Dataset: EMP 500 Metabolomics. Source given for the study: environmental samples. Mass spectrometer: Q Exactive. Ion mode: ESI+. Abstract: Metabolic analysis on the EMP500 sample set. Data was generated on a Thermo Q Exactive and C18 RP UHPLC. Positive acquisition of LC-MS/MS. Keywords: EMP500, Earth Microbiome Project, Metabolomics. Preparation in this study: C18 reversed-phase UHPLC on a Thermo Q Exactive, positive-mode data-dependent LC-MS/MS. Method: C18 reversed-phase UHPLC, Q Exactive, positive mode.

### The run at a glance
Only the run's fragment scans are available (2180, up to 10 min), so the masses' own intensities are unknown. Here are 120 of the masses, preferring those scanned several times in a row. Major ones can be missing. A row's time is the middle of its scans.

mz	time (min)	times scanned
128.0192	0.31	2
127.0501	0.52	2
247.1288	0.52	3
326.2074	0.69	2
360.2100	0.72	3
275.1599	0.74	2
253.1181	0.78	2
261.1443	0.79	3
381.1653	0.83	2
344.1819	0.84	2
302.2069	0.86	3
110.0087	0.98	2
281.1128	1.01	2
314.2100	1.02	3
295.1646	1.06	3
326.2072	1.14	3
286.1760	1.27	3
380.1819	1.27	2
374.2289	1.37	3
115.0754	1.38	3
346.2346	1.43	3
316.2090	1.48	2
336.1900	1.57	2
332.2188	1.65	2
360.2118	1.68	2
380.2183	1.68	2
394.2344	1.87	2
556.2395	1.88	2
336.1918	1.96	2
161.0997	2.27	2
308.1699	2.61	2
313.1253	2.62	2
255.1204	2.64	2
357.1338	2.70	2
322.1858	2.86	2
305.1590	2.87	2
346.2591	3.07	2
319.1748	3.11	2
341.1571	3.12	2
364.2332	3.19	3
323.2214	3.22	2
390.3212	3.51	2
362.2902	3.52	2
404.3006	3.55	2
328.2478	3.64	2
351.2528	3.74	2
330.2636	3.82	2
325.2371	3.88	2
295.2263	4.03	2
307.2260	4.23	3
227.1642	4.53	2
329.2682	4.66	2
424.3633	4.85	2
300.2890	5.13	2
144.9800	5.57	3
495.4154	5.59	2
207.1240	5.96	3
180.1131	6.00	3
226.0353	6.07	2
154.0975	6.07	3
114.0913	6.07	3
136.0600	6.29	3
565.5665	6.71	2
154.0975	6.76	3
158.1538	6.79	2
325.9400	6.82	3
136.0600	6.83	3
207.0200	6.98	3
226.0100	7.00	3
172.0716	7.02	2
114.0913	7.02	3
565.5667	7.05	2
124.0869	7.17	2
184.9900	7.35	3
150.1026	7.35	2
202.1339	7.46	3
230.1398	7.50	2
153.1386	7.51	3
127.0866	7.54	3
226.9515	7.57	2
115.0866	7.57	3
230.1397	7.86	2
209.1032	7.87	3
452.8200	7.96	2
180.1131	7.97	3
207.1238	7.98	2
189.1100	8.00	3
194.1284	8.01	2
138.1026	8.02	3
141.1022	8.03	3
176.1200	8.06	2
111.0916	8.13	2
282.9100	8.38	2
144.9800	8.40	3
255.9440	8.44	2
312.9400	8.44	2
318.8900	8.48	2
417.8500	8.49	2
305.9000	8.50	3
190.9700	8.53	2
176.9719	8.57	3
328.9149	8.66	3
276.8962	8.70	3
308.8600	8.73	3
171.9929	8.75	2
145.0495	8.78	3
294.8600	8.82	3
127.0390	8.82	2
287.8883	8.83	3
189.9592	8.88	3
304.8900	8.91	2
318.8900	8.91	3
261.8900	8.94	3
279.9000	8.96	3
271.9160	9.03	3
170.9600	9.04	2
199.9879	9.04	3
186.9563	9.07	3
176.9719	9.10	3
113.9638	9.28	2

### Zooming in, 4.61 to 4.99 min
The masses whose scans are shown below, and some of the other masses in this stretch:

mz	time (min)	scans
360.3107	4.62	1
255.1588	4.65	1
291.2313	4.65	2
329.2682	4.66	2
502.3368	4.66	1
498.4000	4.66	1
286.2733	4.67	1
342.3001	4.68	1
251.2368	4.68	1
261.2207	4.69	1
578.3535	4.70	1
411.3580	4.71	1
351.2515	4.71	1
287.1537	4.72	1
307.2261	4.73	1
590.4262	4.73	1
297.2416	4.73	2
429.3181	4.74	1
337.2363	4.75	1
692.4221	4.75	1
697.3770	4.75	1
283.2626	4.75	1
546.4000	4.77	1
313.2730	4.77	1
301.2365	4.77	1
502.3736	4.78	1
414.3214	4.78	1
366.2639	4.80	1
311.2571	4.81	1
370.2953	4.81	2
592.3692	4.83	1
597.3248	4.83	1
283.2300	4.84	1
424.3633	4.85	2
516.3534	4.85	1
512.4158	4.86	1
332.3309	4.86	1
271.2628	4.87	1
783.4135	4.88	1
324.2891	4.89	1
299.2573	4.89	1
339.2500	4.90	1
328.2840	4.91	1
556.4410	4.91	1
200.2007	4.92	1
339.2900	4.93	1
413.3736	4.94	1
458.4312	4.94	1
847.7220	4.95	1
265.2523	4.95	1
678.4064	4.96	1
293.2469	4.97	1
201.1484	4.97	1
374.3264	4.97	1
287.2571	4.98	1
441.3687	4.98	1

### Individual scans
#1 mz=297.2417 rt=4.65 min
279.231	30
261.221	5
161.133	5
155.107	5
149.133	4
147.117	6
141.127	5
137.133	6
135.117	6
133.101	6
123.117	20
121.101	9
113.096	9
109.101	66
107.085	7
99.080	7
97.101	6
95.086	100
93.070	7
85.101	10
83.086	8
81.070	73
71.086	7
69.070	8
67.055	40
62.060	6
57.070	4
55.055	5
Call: The ion is C18H33O3+. Estimated probability 1.00.
Peak formulas, by exact mass: m/z 55.055 C4H7+ | m/z 57.070 C4H9+ | m/z 67.055 C5H7+ | m/z 69.070 C5H9+ | m/z 71.086 C5H11+ | m/z 81.070 C6H9+ | m/z 83.086 C6H11+ | m/z 85.101 C6H13+ | m/z 93.070 C7H9+ | m/z 95.086 C7H11+ | m/z 97.101 C7H13+ | m/z 99.080 C6H11O+ | m/z 107.085 C8H11+ | m/z 109.101 C8H13+ | m/z 113.096 C7H13O+ | m/z 121.101 C9H13+ | m/z 123.117 C9H15+ | m/z 133.101 C10H13+ | m/z 135.117 C10H15+ | m/z 137.133 C10H17+ | m/z 141.127 C9H17O+ | m/z 147.117 C11H15+ | m/z 149.133 C11H17+ | m/z 155.107 C9H15O2+ | m/z 161.133 C12H17+ | m/z 261.221 C18H29O+ loss of 2 H2O | m/z 279.231 C18H31O2+ loss of H2O

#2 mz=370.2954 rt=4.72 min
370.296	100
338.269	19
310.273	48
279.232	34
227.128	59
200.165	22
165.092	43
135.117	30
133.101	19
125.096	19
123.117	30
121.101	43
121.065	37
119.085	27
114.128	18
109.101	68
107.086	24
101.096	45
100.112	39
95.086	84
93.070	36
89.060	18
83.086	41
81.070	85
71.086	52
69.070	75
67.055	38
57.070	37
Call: The ion is C21H40NO4+. Estimated probability 1.00.
Peak formulas, by exact mass: m/z 57.070 C4H9+ | m/z 67.055 C5H7+ | m/z 69.070 C5H9+ | m/z 71.086 C5H11+ | m/z 81.070 C6H9+ | m/z 83.086 C6H11+ | m/z 93.070 C7H9+ | m/z 95.086 C7H11+ | m/z 101.096 C6H13O+ | m/z 107.086 C8H11+ | m/z 109.101 C8H13+ | m/z 119.085 C9H11+ | m/z 121.065 C8H9O+ | m/z 121.101 C9H13+ | m/z 123.117 C9H15+ | m/z 125.096 C8H13O+ | m/z 133.101 C10H13+ | m/z 135.117 C10H15+ | m/z 165.092 C10H13O2+ | m/z 200.165 C11H22NO2+ | m/z 227.128 C12H19O4+ | m/z 279.232 C18H31O2+ loss of C3H9NO2 | m/z 310.273 C19H36NO2+ loss of C2H4O2 | m/z 338.269 C20H36NO3+ loss of CH4O | m/z 370.296 C21H40NO4+ precursor

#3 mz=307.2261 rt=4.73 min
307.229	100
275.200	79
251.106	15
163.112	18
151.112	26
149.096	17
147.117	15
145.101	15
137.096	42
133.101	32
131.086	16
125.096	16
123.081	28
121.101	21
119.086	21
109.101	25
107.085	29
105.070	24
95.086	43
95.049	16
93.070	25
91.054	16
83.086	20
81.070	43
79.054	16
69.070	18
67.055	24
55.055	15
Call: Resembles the [M+H-2H2O]+ spectrum of FA 18:2;O3 (m/z 293.2111); the precursor differs by +CH2. Ion formula C19H31O3+. Probably one more CH2 (methylated form or homolog); the site is not known. The formula is firmer than the structure.
Peak formulas, by exact mass: m/z 55.055 C4H7+ | m/z 67.055 C5H7+ | m/z 69.070 C5H9+ | m/z 79.054 C6H7+ | m/z 81.070 C6H9+ | m/z 83.086 C6H11+ | m/z 91.054 C7H7+ | m/z 93.070 C7H9+ | m/z 95.049 C6H7O+ | m/z 95.086 C7H11+ | m/z 105.070 C8H9+ | m/z 107.085 C8H11+ | m/z 109.101 C8H13+ | m/z 119.086 C9H11+ | m/z 121.101 C9H13+ | m/z 123.081 C8H11O+ | m/z 125.096 C8H13O+ | m/z 131.086 C10H11+ | m/z 133.101 C10H13+ | m/z 137.096 C9H13O+ | m/z 145.101 C11H13+ | m/z 147.117 C11H15+ | m/z 149.096 C10H13O+ | m/z 151.112 C10H15O+ | m/z 163.112 C11H15O+ | m/z 275.200 C18H27O2+ loss of CH4O | m/z 307.229 C19H31O3+ precursor

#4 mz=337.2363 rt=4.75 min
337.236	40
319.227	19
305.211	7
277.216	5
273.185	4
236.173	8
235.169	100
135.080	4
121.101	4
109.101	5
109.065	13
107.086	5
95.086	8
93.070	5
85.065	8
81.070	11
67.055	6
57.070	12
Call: The ion is C20H33O4+. Estimated probability 1.00.
Peak formulas, by exact mass: m/z 57.070 C4H9+ | m/z 67.055 C5H7+ | m/z 81.070 C6H9+ | m/z 85.065 C5H9O+ | m/z 93.070 C7H9+ | m/z 95.086 C7H11+ | m/z 107.086 C8H11+ | m/z 109.065 C7H9O+ | m/z 109.101 C8H13+ | m/z 121.101 C9H13+ | m/z 135.080 C9H11O+ | m/z 235.169 C15H23O2+ | m/z 273.185 C18H25O2+ | m/z 277.216 C18H29O2+ loss of C2H4O2 | m/z 305.211 C19H29O3+ loss of CH4O | m/z 319.227 C20H31O3+ loss of H2O | m/z 337.236 C20H33O4+ precursor

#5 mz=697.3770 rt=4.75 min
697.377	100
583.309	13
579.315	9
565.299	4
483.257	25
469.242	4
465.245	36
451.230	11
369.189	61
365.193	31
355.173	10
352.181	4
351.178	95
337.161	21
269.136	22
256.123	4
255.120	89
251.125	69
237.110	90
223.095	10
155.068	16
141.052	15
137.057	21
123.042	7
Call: C34H58NaO13+; most likely C34H58O13 as [M+Na]+. No structure assigned. This ion alone may not settle the call. Estimated probability 0.91.
Peak formulas, by exact mass: m/z 123.042 C5H8NaO2+ | m/z 137.057 C6H10NaO2+ | m/z 141.052 C5H10NaO3+ | m/z 155.068 C6H12NaO3+ | m/z 223.095 C10H16NaO4+ | m/z 237.110 C11H18NaO4+ | m/z 251.125 C12H20NaO4+ | m/z 255.120 C11H20NaO5+ | m/z 269.136 C12H22NaO5+ | m/z 337.161 C16H26NaO6+ | m/z 351.178 C17H28NaO6+ | m/z 365.193 C18H30NaO6+ | m/z 465.245 C23H38NaO8+ | m/z 565.299 C28H46NaO10+ | m/z 697.377 C34H58NaO13+ precursor

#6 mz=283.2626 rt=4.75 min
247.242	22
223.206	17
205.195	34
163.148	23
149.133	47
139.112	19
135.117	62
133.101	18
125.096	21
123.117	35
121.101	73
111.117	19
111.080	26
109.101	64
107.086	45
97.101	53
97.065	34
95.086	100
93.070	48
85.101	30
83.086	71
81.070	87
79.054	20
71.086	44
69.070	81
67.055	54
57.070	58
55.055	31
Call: C18H35O2+; most likely C18H34O2 as [M+H]+. No structure assigned. Estimated probability 0.80.
Peak formulas, by exact mass: m/z 55.055 C4H7+ | m/z 57.070 C4H9+ | m/z 67.055 C5H7+ | m/z 69.070 C5H9+ | m/z 71.086 C5H11+ | m/z 79.054 C6H7+ | m/z 81.070 C6H9+ | m/z 83.086 C6H11+ | m/z 85.101 C6H13+ | m/z 93.070 C7H9+ | m/z 95.086 C7H11+ | m/z 97.065 C6H9O+ | m/z 97.101 C7H13+ | m/z 107.086 C8H11+ | m/z 109.101 C8H13+ | m/z 111.080 C7H11O+ | m/z 111.117 C8H15+ | m/z 121.101 C9H13+ | m/z 123.117 C9H15+ | m/z 125.096 C8H13O+ | m/z 133.101 C10H13+ | m/z 135.117 C10H15+ | m/z 139.112 C9H15O+ | m/z 149.133 C11H17+ | m/z 205.195 C15H25+ | m/z 223.206 C15H27O+ loss of C3H8O | m/z 247.242 C18H31+ loss of 2 H2O

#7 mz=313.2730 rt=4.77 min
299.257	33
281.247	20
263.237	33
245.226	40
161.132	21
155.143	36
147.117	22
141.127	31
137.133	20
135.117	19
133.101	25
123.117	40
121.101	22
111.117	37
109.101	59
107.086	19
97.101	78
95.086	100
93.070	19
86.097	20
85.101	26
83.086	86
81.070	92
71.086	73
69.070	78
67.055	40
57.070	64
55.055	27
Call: Level 4: C19H37O3+.
Peak formulas, by exact mass: m/z 55.055 C4H7+ | m/z 57.070 C4H9+ | m/z 67.055 C5H7+ | m/z 69.070 C5H9+ | m/z 71.086 C5H11+ | m/z 81.070 C6H9+ | m/z 83.086 C6H11+ | m/z 85.101 C6H13+ | m/z 93.070 C7H9+ | m/z 95.086 C7H11+ | m/z 97.101 C7H13+ | m/z 107.086 C8H11+ | m/z 109.101 C8H13+ | m/z 111.117 C8H15+ | m/z 121.101 C9H13+ | m/z 123.117 C9H15+ | m/z 133.101 C10H13+ | m/z 135.117 C10H15+ | m/z 137.133 C10H17+ | m/z 141.127 C9H17O+ | m/z 147.117 C11H15+ | m/z 155.143 C10H19O+ | m/z 161.132 C12H17+ | m/z 245.226 C18H29+ | m/z 263.237 C18H31O+ | m/z 281.247 C18H33O2+ loss of CH4O | m/z 299.257 C18H35O3+ loss of CH2

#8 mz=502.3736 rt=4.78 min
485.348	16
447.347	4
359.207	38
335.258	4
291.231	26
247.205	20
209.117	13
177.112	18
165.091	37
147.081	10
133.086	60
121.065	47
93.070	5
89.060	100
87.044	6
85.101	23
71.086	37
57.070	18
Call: The ion is C27H52NO7+. Estimated probability 1.00. Likely class: Benzene and substituted derivatives.
Peak formulas, by exact mass: m/z 57.070 C4H9+ | m/z 71.086 C5H11+ | m/z 85.101 C6H13+ | m/z 87.044 C4H7O2+ | m/z 93.070 C7H9+ | m/z 121.065 C8H9O+ | m/z 147.081 C10H11O+ | m/z 165.091 C10H13O2+ | m/z 209.117 C12H17O3+ | m/z 247.205 C17H27O+ | m/z 359.207 C18H31O7+ | m/z 485.348 C27H49O7+ loss of NH3

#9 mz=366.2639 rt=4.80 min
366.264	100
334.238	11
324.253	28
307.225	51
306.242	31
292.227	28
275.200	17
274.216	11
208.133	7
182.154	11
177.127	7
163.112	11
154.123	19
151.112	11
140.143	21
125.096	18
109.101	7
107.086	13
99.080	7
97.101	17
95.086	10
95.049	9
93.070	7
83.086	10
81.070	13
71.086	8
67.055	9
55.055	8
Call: The ion is C21H36NO4+. Estimated probability 0.99.
Peak formulas, by exact mass: m/z 55.055 C4H7+ | m/z 67.055 C5H7+ | m/z 71.086 C5H11+ | m/z 81.070 C6H9+ | m/z 83.086 C6H11+ | m/z 93.070 C7H9+ | m/z 95.049 C6H7O+ | m/z 95.086 C7H11+ | m/z 97.101 C7H13+ | m/z 99.080 C6H11O+ | m/z 107.086 C8H11+ | m/z 109.101 C8H13+ | m/z 125.096 C8H13O+ | m/z 140.143 C9H18N+ | m/z 151.112 C10H15O+ | m/z 154.123 C9H16NO+ | m/z 163.112 C11H15O+ | m/z 177.127 C12H17O+ | m/z 182.154 C11H20NO+ | m/z 208.133 C12H18NO2+ | m/z 274.216 C18H28NO+ loss of C3H8O3 | m/z 275.200 C18H27O2+ loss of C3H9NO2 | m/z 292.227 C18H30NO2+ loss of C3H6O2 | m/z 306.242 C19H32NO2+ loss of C2H4O2 | m/z 307.225 C19H31O3+ loss of C2H5NO | m/z 324.253 C19H34NO3+ loss of C2H2O | m/z 334.238 C20H32NO3+ loss of CH4O | m/z 366.264 C21H36NO4+ precursor

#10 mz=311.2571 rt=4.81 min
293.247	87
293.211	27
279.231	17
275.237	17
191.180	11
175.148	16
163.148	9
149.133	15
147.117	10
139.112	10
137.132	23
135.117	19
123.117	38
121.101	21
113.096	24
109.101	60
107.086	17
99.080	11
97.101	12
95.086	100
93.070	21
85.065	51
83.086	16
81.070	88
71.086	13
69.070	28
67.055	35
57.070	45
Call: The ion is C19H35O3+. Estimated probability 1.00.
Peak formulas, by exact mass: m/z 57.070 C4H9+ | m/z 67.055 C5H7+ | m/z 69.070 C5H9+ | m/z 71.086 C5H11+ | m/z 81.070 C6H9+ | m/z 83.086 C6H11+ | m/z 85.065 C5H9O+ | m/z 93.070 C7H9+ | m/z 95.086 C7H11+ | m/z 97.101 C7H13+ | m/z 99.080 C6H11O+ | m/z 107.086 C8H11+ | m/z 109.101 C8H13+ | m/z 113.096 C7H13O+ | m/z 121.101 C9H13+ | m/z 123.117 C9H15+ | m/z 135.117 C10H15+ | m/z 137.132 C10H17+ | m/z 139.112 C9H15O+ | m/z 147.117 C11H15+ | m/z 149.133 C11H17+ | m/z 163.148 C12H19+ | m/z 191.180 C14H23+ | m/z 275.237 C19H31O+ loss of 2 H2O | m/z 279.231 C18H31O2+ loss of CH4O | m/z 293.247 C19H33O2+ loss of H2O

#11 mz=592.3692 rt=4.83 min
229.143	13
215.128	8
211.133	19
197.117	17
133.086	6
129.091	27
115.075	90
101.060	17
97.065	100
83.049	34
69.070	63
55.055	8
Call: C29H54NO11+; most likely C29H50O11 as [M+NH4]+. No structure assigned. Estimated probability 0.96. Likely class: Carboxylic acids and derivatives.
Peak formulas, by exact mass: m/z 55.055 C4H7+ | m/z 69.070 C5H9+ | m/z 83.049 C5H7O+ | m/z 97.065 C6H9O+ | m/z 101.060 C5H9O2+ | m/z 115.075 C6H11O2+ | m/z 129.091 C7H13O2+ | m/z 133.086 C6H13O3+ | m/z 197.117 C11H17O3+ | m/z 211.133 C12H19O3+ | m/z 215.128 C11H19O4+ | m/z 229.143 C12H21O4+

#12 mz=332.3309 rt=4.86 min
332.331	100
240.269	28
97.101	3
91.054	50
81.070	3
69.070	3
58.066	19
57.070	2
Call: Benzyl-dimethyl-tetradecylammonium, CCCCCCCCCCCCCC[N+](C)(C)Cc1ccccc1 or a close isomer (C23H42N, [M]+). Estimated probability 0.95. Likely class: Benzene and substituted derivatives.
Peak formulas, by exact mass: m/z 57.070 C4H9+ | m/z 58.066 C3H8N+ | m/z 69.070 C5H9+ | m/z 81.070 C6H9+ | m/z 91.054 C7H7+ | m/z 97.101 C7H13+ | m/z 240.269 C16H34N+ loss of C7H8 | m/z 332.331 C23H42N+ precursor

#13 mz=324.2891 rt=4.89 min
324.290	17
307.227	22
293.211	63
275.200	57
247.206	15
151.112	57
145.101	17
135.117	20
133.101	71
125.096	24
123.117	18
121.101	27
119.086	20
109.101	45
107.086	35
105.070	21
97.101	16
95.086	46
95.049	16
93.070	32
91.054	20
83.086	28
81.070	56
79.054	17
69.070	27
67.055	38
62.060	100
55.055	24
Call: Lipid: NAE 18:2 (C20H37NO2, [M+H]+). The chain is known only by its carbons and double bonds.
Peak formulas, by exact mass: m/z 55.055 C4H7+ | m/z 62.060 C2H8NO+ | m/z 67.055 C5H7+ | m/z 69.070 C5H9+ | m/z 79.054 C6H7+ | m/z 81.070 C6H9+ | m/z 83.086 C6H11+ | m/z 91.054 C7H7+ | m/z 93.070 C7H9+ | m/z 95.049 C6H7O+ | m/z 95.086 C7H11+ | m/z 97.101 C7H13+ | m/z 105.070 C8H9+ | m/z 107.086 C8H11+ | m/z 109.101 C8H13+ | m/z 119.086 C9H11+ | m/z 121.101 C9H13+ | m/z 123.117 C9H15+ | m/z 125.096 C8H13O+ | m/z 133.101 C10H13+ | m/z 135.117 C10H15+ | m/z 145.101 C11H13+ | m/z 151.112 C10H15O+ | m/z 247.206 C17H27O+ | m/z 324.290 C20H38NO2+ precursor

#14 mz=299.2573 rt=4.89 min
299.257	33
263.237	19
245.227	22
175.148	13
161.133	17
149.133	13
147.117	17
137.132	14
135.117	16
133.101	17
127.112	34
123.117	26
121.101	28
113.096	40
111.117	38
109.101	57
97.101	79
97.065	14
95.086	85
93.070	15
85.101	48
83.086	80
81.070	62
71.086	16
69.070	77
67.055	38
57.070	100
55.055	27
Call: The ion is C18H35O3+. Estimated probability 1.00.
Peak formulas, by exact mass: m/z 55.055 C4H7+ | m/z 57.070 C4H9+ | m/z 67.055 C5H7+ | m/z 69.070 C5H9+ | m/z 71.086 C5H11+ | m/z 81.070 C6H9+ | m/z 83.086 C6H11+ | m/z 85.101 C6H13+ | m/z 93.070 C7H9+ | m/z 95.086 C7H11+ | m/z 97.065 C6H9O+ | m/z 97.101 C7H13+ | m/z 109.101 C8H13+ | m/z 111.117 C8H15+ | m/z 113.096 C7H13O+ | m/z 121.101 C9H13+ | m/z 123.117 C9H15+ | m/z 127.112 C8H15O+ | m/z 133.101 C10H13+ | m/z 135.117 C10H15+ | m/z 137.132 C10H17+ | m/z 147.117 C11H15+ | m/z 149.133 C11H17+ | m/z 161.133 C12H17+ | m/z 245.227 C18H29+ loss of 3 H2O | m/z 263.237 C18H31O+ loss of 2 H2O | m/z 299.257 C18H35O3+ precursor

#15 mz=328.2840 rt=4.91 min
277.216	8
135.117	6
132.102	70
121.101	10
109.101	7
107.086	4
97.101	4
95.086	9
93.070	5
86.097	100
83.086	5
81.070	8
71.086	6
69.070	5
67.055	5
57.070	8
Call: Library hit: CCCCCCCCCCCCC(=O)NC(CC(C)C)C(=O)O; C19H37NO3; [M+H]+. Chain, branch and double-bond positions are not determined.
Peak formulas, by exact mass: m/z 57.070 C4H9+ | m/z 67.055 C5H7+ | m/z 69.070 C5H9+ | m/z 71.086 C5H11+ | m/z 81.070 C6H9+ | m/z 83.086 C6H11+ | m/z 86.097 C5H12N+ | m/z 93.070 C7H9+ | m/z 95.086 C7H11+ | m/z 97.101 C7H13+ | m/z 107.086 C8H11+ | m/z 109.101 C8H13+ | m/z 121.101 C9H13+ | m/z 132.102 C6H14NO2+ | m/z 135.117 C10H15+

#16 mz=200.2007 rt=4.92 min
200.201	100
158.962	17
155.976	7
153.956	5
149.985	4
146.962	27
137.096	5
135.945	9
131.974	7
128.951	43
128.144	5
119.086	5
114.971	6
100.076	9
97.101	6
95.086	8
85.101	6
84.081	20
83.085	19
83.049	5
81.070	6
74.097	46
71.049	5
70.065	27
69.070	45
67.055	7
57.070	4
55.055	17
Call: C12H26NO+; most likely C12H25NO as [M+H]+. No structure assigned. Estimated probability 0.95.
Peak formulas, by exact mass: m/z 55.055 C4H7+ | m/z 57.070 C4H9+ | m/z 67.055 C5H7+ | m/z 69.070 C5H9+ | m/z 70.065 C4H8N+ | m/z 71.049 C4H7O+ | m/z 74.097 C4H12N+ | m/z 81.070 C6H9+ | m/z 83.049 C5H7O+ | m/z 83.085 C6H11+ | m/z 84.081 C5H10N+ | m/z 85.101 C6H13+ | m/z 95.086 C7H11+ | m/z 97.101 C7H13+ | m/z 100.076 C5H10NO+ | m/z 128.144 C8H18N+ loss of C4H8O | m/z 200.201 C12H26NO+ precursor

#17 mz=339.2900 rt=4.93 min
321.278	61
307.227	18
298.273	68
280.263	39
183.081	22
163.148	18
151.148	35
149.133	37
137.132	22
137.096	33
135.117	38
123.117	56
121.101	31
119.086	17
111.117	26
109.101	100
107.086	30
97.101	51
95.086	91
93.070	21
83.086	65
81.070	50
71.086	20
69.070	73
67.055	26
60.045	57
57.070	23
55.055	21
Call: The ion is C21H39O3+. Estimated probability 0.99.
Peak formulas, by exact mass: m/z 55.055 C4H7+ | m/z 57.070 C4H9+ | m/z 67.055 C5H7+ | m/z 69.070 C5H9+ | m/z 71.086 C5H11+ | m/z 81.070 C6H9+ | m/z 83.086 C6H11+ | m/z 93.070 C7H9+ | m/z 95.086 C7H11+ | m/z 97.101 C7H13+ | m/z 107.086 C8H11+ | m/z 109.101 C8H13+ | m/z 111.117 C8H15+ | m/z 119.086 C9H11+ | m/z 121.101 C9H13+ | m/z 123.117 C9H15+ | m/z 135.117 C10H15+ | m/z 137.096 C9H13O+ | m/z 137.132 C10H17+ | m/z 149.133 C11H17+ | m/z 151.148 C11H19+ | m/z 163.148 C12H19+ | m/z 321.278 C21H37O2+ loss of H2O

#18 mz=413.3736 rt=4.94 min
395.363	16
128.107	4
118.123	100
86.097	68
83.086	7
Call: Best ion formula, uncertain: C24H49N2O3+. Estimated probability 0.90.
Peak formulas, by exact mass: m/z 83.086 C6H11+ | m/z 86.097 C5H12N+ | m/z 118.123 C6H16NO+ | m/z 128.107 C7H14NO+ | m/z 395.363 C24H47N2O2+ loss of H2O

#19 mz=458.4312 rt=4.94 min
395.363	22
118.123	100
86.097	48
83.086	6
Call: Tentative formulas, best first: C26H56N3O3+ 0.12. Low-mass fragments fit 118.123 C6H16NO+, 86.097 C5H12N+, 83.086 C6H11+. Possible markers: 86.097 (leucine or isoleucine immonium).

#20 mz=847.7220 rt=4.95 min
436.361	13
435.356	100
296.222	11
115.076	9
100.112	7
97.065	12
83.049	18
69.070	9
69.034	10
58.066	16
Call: Low-mass fragments fit 115.076 C6H11O2+, 100.112 C6H14N+, 97.065 C6H9O+, 69.070 C5H9+, 69.034 C4H5O+, 58.066 C3H8N+.

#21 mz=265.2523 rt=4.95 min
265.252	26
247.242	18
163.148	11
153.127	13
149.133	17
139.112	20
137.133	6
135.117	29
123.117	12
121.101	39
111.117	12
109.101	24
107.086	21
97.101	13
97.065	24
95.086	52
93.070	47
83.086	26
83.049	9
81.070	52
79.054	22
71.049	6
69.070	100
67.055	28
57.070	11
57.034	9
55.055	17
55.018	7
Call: Lipid FA 18:1 (C18H34O2, [M+H-H2O]+), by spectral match. Belongs to fatty acid.
Peak formulas, by exact mass: m/z 55.055 C4H7+ | m/z 57.034 C3H5O+ | m/z 57.070 C4H9+ | m/z 67.055 C5H7+ | m/z 69.070 C5H9+ | m/z 71.049 C4H7O+ | m/z 79.054 C6H7+ | m/z 81.070 C6H9+ | m/z 83.049 C5H7O+ | m/z 83.086 C6H11+ | m/z 93.070 C7H9+ | m/z 95.086 C7H11+ | m/z 97.065 C6H9O+ | m/z 97.101 C7H13+ | m/z 107.086 C8H11+ | m/z 109.101 C8H13+ | m/z 111.117 C8H15+ | m/z 121.101 C9H13+ | m/z 123.117 C9H15+ | m/z 135.117 C10H15+ | m/z 137.133 C10H17+ | m/z 139.112 C9H15O+ | m/z 149.133 C11H17+ | m/z 153.127 C10H17O+ | m/z 163.148 C12H19+ | m/z 247.242 C18H31+ loss of H2O | m/z 265.252 C18H33O+ precursor

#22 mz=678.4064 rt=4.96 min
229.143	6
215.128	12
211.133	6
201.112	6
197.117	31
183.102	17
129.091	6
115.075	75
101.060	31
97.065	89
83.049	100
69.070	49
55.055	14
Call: C33H60NO13+; most likely C33H56O13 as [M+NH4]+. No structure assigned. Estimated probability 0.95.
Peak formulas, by exact mass: m/z 55.055 C4H7+ | m/z 69.070 C5H9+ | m/z 83.049 C5H7O+ | m/z 97.065 C6H9O+ | m/z 101.060 C5H9O2+ | m/z 115.075 C6H11O2+ | m/z 129.091 C7H13O2+ | m/z 183.102 C10H15O3+ | m/z 197.117 C11H17O3+ | m/z 201.112 C10H17O4+ | m/z 211.133 C12H19O3+ | m/z 215.128 C11H19O4+ | m/z 229.143 C12H21O4+

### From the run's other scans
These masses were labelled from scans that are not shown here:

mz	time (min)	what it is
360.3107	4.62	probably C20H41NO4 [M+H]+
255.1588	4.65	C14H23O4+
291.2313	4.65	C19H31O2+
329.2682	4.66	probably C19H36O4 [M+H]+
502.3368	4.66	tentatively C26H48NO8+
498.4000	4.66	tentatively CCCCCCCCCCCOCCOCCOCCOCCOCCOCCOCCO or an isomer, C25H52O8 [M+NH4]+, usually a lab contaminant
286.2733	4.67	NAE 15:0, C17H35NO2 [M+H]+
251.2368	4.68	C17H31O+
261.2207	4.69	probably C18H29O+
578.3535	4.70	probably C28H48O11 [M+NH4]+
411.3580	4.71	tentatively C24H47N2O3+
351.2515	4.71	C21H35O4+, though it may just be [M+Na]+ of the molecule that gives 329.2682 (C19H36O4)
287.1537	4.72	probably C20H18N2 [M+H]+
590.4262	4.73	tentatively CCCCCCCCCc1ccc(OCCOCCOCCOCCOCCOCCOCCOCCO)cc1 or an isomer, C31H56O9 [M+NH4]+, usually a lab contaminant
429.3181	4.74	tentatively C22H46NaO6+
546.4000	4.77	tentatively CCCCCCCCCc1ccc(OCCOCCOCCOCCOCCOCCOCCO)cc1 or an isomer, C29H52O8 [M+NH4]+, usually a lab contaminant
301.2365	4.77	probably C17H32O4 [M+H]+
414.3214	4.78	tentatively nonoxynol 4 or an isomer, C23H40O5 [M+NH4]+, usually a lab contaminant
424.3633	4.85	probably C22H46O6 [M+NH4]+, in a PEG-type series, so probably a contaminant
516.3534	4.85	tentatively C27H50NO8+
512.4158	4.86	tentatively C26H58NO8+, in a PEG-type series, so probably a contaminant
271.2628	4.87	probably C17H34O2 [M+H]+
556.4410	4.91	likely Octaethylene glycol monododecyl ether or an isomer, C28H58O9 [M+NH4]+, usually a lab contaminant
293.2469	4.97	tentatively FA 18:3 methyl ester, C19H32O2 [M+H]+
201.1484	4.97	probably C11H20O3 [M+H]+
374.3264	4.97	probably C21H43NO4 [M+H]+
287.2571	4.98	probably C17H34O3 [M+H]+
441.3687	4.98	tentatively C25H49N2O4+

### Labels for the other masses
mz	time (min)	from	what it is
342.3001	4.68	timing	probably [M+H-H2O]+ of the molecule that gives 360.3107 (C20H41NO4)
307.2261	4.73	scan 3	C19H31O3+
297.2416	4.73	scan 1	C18H33O3+
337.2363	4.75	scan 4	C20H33O4+
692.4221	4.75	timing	probably [M+NH4]+ of the molecule that gives 697.3770 (C34H58O13)
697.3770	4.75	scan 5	probably C34H58O13 [M+Na]+
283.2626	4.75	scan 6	probably C18H34O2 [M+H]+
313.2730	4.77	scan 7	C19H37O3+
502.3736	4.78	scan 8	C27H52NO7+, in a PEG-type series, so probably a contaminant
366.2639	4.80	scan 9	C21H36NO4+
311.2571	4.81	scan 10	C19H35O3+
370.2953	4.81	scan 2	C21H40NO4+, in a PEG-type series, so probably a contaminant
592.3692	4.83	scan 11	probably C29H50O11 [M+NH4]+
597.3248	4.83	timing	probably [M+Na]+ of the molecule that gives 592.3692 (C29H50O11)
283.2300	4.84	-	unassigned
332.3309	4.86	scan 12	Benzyl-dimethyl-tetradecylammonium or an isomer, C23H42N [M]+, usually a lab contaminant
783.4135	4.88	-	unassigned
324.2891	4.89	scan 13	NAE 18:2, C20H37NO2 [M+H]+
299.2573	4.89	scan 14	C18H35O3+
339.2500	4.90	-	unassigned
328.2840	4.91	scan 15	putatively CCCCCCCCCCCCC(=O)NC(CC(C)C)C(=O)O or an isomer, C19H37NO3 [M+H]+
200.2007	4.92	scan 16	probably C12H25NO [M+H]+
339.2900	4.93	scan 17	C21H39O3+
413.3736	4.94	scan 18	tentatively C24H49N2O3+
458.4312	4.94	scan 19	unassigned
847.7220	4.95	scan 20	unassigned
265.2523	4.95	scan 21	putatively FA 18:1, C18H34O2 [M+H-H2O]+
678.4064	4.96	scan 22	probably C33H56O13 [M+NH4]+

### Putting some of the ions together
- At 4.62 min, 2 masses probably come from one molecule, C20H41NO4: 360.3107 [M+H]+ and 342.3001 [M+H-H2O]+.
- At 4.75 min, 2 masses probably come from one molecule, C34H58O13: 697.3770 [M+Na]+ and 692.4221 [M+NH4]+.
- At 4.83 min, 2 masses probably come from one molecule, C29H50O11: 592.3692 [M+NH4]+ and 597.3248 [M+Na]+.